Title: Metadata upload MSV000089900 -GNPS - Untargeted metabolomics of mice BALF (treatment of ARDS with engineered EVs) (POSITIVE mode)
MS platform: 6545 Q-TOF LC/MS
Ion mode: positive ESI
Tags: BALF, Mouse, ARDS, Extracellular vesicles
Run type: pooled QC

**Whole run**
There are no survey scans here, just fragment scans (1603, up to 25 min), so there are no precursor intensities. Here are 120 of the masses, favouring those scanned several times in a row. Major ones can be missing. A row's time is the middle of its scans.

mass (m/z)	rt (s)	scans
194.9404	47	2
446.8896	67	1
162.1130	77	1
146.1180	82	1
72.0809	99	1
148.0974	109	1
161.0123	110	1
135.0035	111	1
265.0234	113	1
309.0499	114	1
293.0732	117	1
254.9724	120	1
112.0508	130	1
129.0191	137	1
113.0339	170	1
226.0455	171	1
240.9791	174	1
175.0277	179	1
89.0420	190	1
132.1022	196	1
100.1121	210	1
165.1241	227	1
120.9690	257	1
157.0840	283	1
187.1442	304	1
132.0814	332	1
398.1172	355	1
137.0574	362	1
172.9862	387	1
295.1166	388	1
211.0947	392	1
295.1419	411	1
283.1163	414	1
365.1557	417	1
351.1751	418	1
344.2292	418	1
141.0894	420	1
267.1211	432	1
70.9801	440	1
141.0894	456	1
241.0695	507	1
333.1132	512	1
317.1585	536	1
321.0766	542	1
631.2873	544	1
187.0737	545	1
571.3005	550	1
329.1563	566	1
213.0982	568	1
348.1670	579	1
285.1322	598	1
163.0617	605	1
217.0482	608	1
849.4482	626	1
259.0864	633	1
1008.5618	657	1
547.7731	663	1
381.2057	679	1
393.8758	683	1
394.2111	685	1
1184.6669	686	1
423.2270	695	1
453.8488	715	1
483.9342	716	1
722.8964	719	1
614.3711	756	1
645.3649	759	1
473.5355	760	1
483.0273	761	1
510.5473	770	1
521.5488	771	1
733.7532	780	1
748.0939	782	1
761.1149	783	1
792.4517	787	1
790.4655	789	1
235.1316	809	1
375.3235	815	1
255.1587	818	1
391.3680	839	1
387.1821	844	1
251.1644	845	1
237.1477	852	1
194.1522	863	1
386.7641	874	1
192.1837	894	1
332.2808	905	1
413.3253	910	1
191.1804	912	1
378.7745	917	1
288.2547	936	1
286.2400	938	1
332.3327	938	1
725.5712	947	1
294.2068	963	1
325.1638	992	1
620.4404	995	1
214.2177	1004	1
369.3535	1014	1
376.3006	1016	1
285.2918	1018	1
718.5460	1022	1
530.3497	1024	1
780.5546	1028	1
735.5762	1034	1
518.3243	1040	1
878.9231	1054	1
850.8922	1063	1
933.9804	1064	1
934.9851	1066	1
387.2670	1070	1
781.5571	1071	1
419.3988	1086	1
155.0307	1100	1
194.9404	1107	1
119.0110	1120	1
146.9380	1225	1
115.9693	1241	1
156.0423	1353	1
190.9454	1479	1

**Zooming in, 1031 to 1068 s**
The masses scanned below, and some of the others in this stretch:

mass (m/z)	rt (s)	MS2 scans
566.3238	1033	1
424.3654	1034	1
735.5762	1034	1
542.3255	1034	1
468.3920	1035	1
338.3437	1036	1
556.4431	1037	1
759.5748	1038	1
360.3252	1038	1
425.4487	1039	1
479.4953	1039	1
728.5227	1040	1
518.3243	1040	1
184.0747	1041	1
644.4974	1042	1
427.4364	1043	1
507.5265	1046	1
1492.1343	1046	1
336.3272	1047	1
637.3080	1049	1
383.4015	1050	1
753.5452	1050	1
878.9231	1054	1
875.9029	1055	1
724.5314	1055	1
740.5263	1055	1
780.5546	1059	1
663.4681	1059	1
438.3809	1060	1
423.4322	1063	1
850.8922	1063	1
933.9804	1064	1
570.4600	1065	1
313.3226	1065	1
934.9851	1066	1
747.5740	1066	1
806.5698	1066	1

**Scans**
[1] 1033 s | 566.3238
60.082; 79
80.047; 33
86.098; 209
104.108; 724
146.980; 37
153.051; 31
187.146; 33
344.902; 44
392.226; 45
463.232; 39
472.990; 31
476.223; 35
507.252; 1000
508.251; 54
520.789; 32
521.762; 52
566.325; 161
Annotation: Probably LPC 20:4, C28H50NO7P, as [M+Na]+.
Peaks: 60.082 C3H10N+; 86.098 C5H12N+; 104.108 C5H14NO+; 507.252 C25H41NaO7P+ (loss of C3H9N); 566.325 precursor

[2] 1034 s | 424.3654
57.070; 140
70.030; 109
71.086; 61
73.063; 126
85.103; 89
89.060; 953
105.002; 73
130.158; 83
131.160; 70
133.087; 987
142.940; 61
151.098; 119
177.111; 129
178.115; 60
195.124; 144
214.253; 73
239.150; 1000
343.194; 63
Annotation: [M+NH4]+ of C22H46O6; a weak lead is Laureth-5, CCCCCCCCCCCCOCCOCCOCCOCCOCCO or something close to it. Likely class: Organooxygen compounds.
Peaks: 57.070 C4H9+; 71.086 C5H11+; 151.098 C6H15O4+; 195.124 C8H19O5+; 214.253 C14H32N+; 239.150 C10H23O6+

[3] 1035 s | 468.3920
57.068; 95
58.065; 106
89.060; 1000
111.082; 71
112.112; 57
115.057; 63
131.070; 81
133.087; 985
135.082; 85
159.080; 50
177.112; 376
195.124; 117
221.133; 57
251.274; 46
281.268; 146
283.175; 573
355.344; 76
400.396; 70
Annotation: Likely formula C24H50O7 ([M+NH4]+, ion C24H54NO7+). Likely class: Organooxygen compounds.
Peaks: 131.070 C6H11O3+; 159.080 C11H11O+; 195.124 C8H19O5+; 251.274 C18H35+; 283.175 C12H27O7+
Structure candidates for C24H50O7 [M+NH4]+, most likely first: Hexaethylene glycol monododecyl ether, CCCCCCCCCCCCOCCOCCOCCOCCOCCOCCO (12%); CCCCCCCCCCC(C)OCCOCCOCCOCCOCCOCCO (in silico) (6%); CCCCCCCC(CCCC)OCCOCCOCCOCCOCCOCCO (4%); other (78%)

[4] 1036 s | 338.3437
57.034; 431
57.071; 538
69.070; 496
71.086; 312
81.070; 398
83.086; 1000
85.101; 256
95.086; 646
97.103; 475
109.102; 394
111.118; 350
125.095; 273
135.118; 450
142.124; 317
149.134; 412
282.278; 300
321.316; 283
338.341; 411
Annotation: A weak lead: FA 22:1 amide, C22H43NO, [M+H]+.
Peaks: 57.034 C3H5O+; 57.071 C4H9+; 69.070 C5H9+; 71.086 C5H11+; 81.070 C6H9+; 83.086 C6H11+; 85.101 C6H13+; 95.086 C7H11+; 109.102 C8H13+; 135.118 C10H15+; 142.124 C8H16NO+; 282.278 C18H36NO+ (loss of C4H8); 321.316 C22H41O+ (loss of NH3); 338.341 precursor

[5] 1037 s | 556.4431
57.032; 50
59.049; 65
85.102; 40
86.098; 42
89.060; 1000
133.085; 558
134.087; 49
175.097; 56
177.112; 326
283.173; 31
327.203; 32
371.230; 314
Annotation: Likely Octaethylene glycol monododecyl ether, CCCCCCCCCCCCOCCOCCOCCOCCOCCOCCOCCOCCO or a close isomer (C28H58O9, [M+NH4]+). Likely class: Organooxygen compounds.
Peaks: 59.049 C3H7O+; 89.060 C4H9O2+; 133.085 C6H13O3+; 175.097 C8H15O4+; 177.112 C8H17O4+; 371.230 C16H35O9+

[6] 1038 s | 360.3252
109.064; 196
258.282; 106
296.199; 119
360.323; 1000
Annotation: Comes out with scan 4, and the two masses fit one molecule, C22H43NO, as [M+H]+ there and [M+Na]+ here. So this ion is probably C22H43NNaO+.

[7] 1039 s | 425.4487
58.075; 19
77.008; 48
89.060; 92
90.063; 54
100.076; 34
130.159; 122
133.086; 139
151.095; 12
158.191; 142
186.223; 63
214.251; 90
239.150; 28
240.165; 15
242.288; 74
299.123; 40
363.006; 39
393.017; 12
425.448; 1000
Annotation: No confident formula. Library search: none.

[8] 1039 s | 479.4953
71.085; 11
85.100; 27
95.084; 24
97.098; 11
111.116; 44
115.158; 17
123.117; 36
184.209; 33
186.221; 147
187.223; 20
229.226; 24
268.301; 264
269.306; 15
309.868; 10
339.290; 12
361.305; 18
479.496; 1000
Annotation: Likely formula C31H62N2O ([M+H]+, ion C31H63N2O+). This scan alone may not settle the call.
Peaks: 71.085 C5H11+; 123.117 C9H15+; 186.221 C12H28N+; 268.301 C18H38N+; 479.496 precursor
Structure candidates for C31H62N2O [M+H]+, most likely first: CCCCCCCCC=CCCCCCCCCNC(=O)NCCCCCCCCCCCC (in silico) (14%); other (86%)

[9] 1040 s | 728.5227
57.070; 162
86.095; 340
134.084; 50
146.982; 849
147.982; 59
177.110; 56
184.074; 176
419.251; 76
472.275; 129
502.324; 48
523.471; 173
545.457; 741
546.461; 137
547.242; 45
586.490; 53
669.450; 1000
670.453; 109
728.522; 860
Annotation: Likely formula C38H76NO8P ([M+Na]+, ion C38H76NNaO8P+). Likely class: Glycerophospholipids.
Peaks: 57.070 C4H9+; 146.982 C2H5NaO4P+; 669.450 C35H67NaO8P+ (loss of C3H9N); 728.522 precursor

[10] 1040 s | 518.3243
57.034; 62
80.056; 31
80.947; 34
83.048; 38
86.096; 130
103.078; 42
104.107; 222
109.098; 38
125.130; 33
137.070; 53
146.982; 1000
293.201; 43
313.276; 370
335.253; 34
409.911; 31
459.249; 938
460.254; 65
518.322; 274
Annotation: A weak lead: LPC 16:0, C24H50NO7P, [M+Na]+.
Peaks: 57.034 C3H5O+; 86.096 C5H12N+; 104.107 C5H14NO+; 146.982 C2H5NaO4P+; 313.276 C19H37O3+; 459.249 C21H41NaO7P+ (loss of C3H9N); 518.322 precursor

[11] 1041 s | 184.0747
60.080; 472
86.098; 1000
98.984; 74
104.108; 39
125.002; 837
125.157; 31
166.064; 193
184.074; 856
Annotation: The ion is C5H15NO4P+. Possibly formed in the source. Some main peaks are unassigned, so the spectrum may be mixed.

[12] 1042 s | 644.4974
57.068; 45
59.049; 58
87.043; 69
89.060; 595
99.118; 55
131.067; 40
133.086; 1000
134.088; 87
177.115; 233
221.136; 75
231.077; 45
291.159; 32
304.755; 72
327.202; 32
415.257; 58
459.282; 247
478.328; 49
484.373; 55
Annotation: The ion is C32H70NO11+.
Peaks: 59.049 C3H7O+; 87.043 C4H7O2+; 89.060 C4H9O2+; 133.086 C6H13O3+; 177.115 C11H15NO+•; 415.257 C18H39O10+; 459.282 C20H43O11+

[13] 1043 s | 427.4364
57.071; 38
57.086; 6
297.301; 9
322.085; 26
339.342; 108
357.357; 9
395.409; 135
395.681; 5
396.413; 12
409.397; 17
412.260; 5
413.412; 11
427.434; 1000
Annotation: Neutral losses: CH4O to 395.409. No confident formula. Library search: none.

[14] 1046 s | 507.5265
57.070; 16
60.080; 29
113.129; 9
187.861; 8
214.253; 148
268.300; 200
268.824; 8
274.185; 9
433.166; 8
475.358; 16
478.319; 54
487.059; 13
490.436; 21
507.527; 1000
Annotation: Candidate ion formulas, none certain: C33H67N2O+, score 0.16. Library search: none.

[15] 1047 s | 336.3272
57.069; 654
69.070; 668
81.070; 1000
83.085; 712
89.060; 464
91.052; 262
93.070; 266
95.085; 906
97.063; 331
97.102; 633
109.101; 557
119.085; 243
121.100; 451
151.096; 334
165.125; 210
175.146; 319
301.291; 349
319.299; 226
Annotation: A weak lead: FA 22:2 amide, C22H41NO, [M+H]+.
Peaks: 69.070 C5H9+; 81.070 C6H9+; 83.085 C6H11+; 93.070 C7H9+; 95.085 C7H11+; 97.102 C7H13+; 109.101 C8H13+; 119.085 C9H11+; 301.291 C22H37+ (loss of H2O + NH3); 319.299 C22H39O+ (loss of NH3)

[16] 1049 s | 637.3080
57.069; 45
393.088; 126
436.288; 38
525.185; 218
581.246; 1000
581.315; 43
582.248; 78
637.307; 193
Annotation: Tentative composition C33H51O8P2+. Another ion of the same compound would help confirm this.
Peaks: 393.088 C15H23O8P2+; 581.246 C29H43O8P2+ (loss of C4H8); 581.315 C31H51O6P2+ (loss of C2O2); 637.307 precursor

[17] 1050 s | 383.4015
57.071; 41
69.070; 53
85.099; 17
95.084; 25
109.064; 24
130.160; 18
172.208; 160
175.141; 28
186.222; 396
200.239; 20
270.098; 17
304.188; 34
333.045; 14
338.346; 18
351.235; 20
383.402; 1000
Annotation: Tentative composition C24H51N2O+.
Peaks: 69.070 C5H9+; 109.064 C7H9O+; 130.160 C8H20N+; 186.222 C12H28N+; 200.239 C13H30N+; 383.402 precursor

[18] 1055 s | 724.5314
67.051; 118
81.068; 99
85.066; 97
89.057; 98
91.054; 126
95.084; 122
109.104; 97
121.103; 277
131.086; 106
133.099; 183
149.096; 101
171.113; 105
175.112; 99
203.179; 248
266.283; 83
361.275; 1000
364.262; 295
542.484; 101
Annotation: The ion is C41H75NO7P+. Likely class: Glycerophospholipids.
Peaks: 85.066 C5H9O+; 91.054 C7H7+; 131.086 C10H11+; 149.096 C10H13O+; 175.112 C12H15O+; 203.179 C15H23+; 361.275 C23H37O3+

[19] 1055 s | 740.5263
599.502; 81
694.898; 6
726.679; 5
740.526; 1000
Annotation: The ion is C41H75NO8P+. Likely class: Glycerophospholipids.
Peaks: 599.502 C39H67O4+; 740.526 precursor

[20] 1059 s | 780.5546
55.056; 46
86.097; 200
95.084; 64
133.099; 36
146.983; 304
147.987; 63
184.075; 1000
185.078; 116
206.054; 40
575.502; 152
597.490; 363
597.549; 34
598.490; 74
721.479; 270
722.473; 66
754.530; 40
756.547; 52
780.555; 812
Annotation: The ion is C42H80NNaO8P+. Likely class: Glycerophospholipids.
Peaks: 86.097 C5H12N+; 184.075 C12H10NO+; 721.479 C39H71NaO8P+ (loss of C3H9N); 722.473 C38H70NNaO8P+ (loss of C4H10); 780.555 precursor

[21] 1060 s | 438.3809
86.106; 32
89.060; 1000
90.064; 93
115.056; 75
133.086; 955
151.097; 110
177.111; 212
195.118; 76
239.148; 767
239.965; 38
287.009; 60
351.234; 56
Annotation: Likely formula C23H48O6 ([M+NH4]+, ion C23H52NO6+). Likely class: Organooxygen compounds.
Peaks: 151.097 C6H15O4+; 239.148 C10H23O6+
Structure candidates for C23H48O6 [M+NH4]+, most likely first: 2-[2-[2-[2-(2-tridecoxyethoxy)ethoxy]ethoxy]ethoxy]ethanol, CCCCCCCCCCCCCOCCOCCOCCOCCOCCO (20%); CCCCCCCCCCCC(C)OCCOCCOCCOCCOCCO (in silico) (11%); other (69%)

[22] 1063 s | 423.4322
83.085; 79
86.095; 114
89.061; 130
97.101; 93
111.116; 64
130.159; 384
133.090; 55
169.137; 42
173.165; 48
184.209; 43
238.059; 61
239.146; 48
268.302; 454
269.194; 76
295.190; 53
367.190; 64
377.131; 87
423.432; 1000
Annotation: The ion is C27H55N2O+. This scan alone may not settle the call.

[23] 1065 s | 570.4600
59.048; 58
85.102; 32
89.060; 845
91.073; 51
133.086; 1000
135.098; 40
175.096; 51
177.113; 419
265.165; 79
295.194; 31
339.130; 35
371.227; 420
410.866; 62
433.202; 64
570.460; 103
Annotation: Likely formula C29H60O9 ([M+NH4]+, ion C29H64NO9+).
Peaks: 89.060 C4H9O2+; 133.086 C6H13O3+; 177.113 C8H17O4+; 265.165 C12H25O6+; 371.227 C16H35O9+; 570.460 precursor
Structure candidates for C29H60O9 [M+NH4]+, most likely first: CCCCCCCCCCCC(C)OCCOCCOCCOCCOCCOCCOCCOCCO (26%); CCCCCCCCCCCCCOCCOCCOCCOCCOCCOCCOCCOCCO (14%); CCCCCCCCCCC(CC)OCCOCCOCCOCCOCCOCCOCCOCCO (in silico) (4%); CCCCCCC(CCCCCC)OCCOCCOCCOCCOCCOCCOCCOCCO (in silico) (3%); other (53%)

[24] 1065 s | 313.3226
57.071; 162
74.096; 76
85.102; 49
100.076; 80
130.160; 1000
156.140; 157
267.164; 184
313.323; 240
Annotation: Likely formula C19H40N2O ([M+H]+, ion C19H41N2O+). Likely class: Organic carbonic acids and derivatives.
Peaks: 57.071 C4H9+; 74.096 C4H12N+; 85.102 C6H13+; 100.076 C5H10NO+; 130.160 C8H20N+; 313.323 precursor
Structure candidates for C19H40N2O [M+H]+, most likely first: 1,1-dibutyl-3-decylurea, CCCCCCCCCCNC(=O)N(CCCC)CCCC (28%); other (72%)

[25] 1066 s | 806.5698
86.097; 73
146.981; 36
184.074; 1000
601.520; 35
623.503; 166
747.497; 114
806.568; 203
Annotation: Likely formula C46H80NO8P ([M+H]+, ion C46H81NO8P+). Likely class: Glycerophospholipids.
Peaks: 86.097 C5H12N+; 184.074 C5H15NO4P+; 747.497 C43H72O8P+ (loss of C3H9N); 806.568 precursor

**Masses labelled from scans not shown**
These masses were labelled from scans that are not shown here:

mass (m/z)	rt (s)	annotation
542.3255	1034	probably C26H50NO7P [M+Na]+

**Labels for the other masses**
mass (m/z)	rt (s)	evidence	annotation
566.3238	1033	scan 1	likely LPC 20:4, C28H50NO7P [M+Na]+
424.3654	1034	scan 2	tentatively Laureth-5 or an isomer, C22H46O6 [M+NH4]+, usually a lab contaminant
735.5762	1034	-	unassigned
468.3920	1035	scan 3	probably C24H50O7 [M+NH4]+
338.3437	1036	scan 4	tentatively FA 22:1 amide, C22H43NO [M+H]+, usually a lab contaminant
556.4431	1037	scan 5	likely Octaethylene glycol monododecyl ether or an isomer, C28H58O9 [M+NH4]+, usually a lab contaminant
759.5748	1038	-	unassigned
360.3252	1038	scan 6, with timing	probably [M+Na]+ of the molecule that gives 338.3437 (tentatively FA 22:1 amide), usually a lab contaminant
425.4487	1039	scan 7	unassigned
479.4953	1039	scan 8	probably C31H62N2O [M+H]+
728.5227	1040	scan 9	probably C38H76NO8P [M+Na]+
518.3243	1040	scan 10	tentatively LPC 16:0, C24H50NO7P [M+Na]+
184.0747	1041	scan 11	probably C5H15NO4P+ (the spectrum may be mixed)
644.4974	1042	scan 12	C32H70NO11+
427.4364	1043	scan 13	unassigned
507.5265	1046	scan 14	unassigned
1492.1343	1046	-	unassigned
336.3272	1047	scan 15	tentatively FA 22:2 amide, C22H41NO [M+H]+, usually a lab contaminant
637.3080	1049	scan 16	tentatively C33H51O8P2+
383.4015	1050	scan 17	tentatively C24H51N2O+
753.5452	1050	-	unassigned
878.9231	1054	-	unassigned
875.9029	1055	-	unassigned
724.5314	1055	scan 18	C41H75NO7P+
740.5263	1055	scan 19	C41H75NO8P+
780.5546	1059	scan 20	C42H80NNaO8P+
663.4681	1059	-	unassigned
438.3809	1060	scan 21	probably C23H48O6 [M+NH4]+
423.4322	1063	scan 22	probably C27H55N2O+
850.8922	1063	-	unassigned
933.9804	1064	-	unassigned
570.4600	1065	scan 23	probably C29H60O9 [M+NH4]+
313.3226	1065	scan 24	probably C19H40N2O [M+H]+
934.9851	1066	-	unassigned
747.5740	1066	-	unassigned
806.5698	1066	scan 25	probably C46H80NO8P [M+H]+

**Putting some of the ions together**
- At 1036 s, 2 masses probably come from one molecule, tentatively FA 22:1 amide (C22H43NO), usually a lab contaminant: 338.3437 [M+H]+ and 360.3252 [M+Na]+.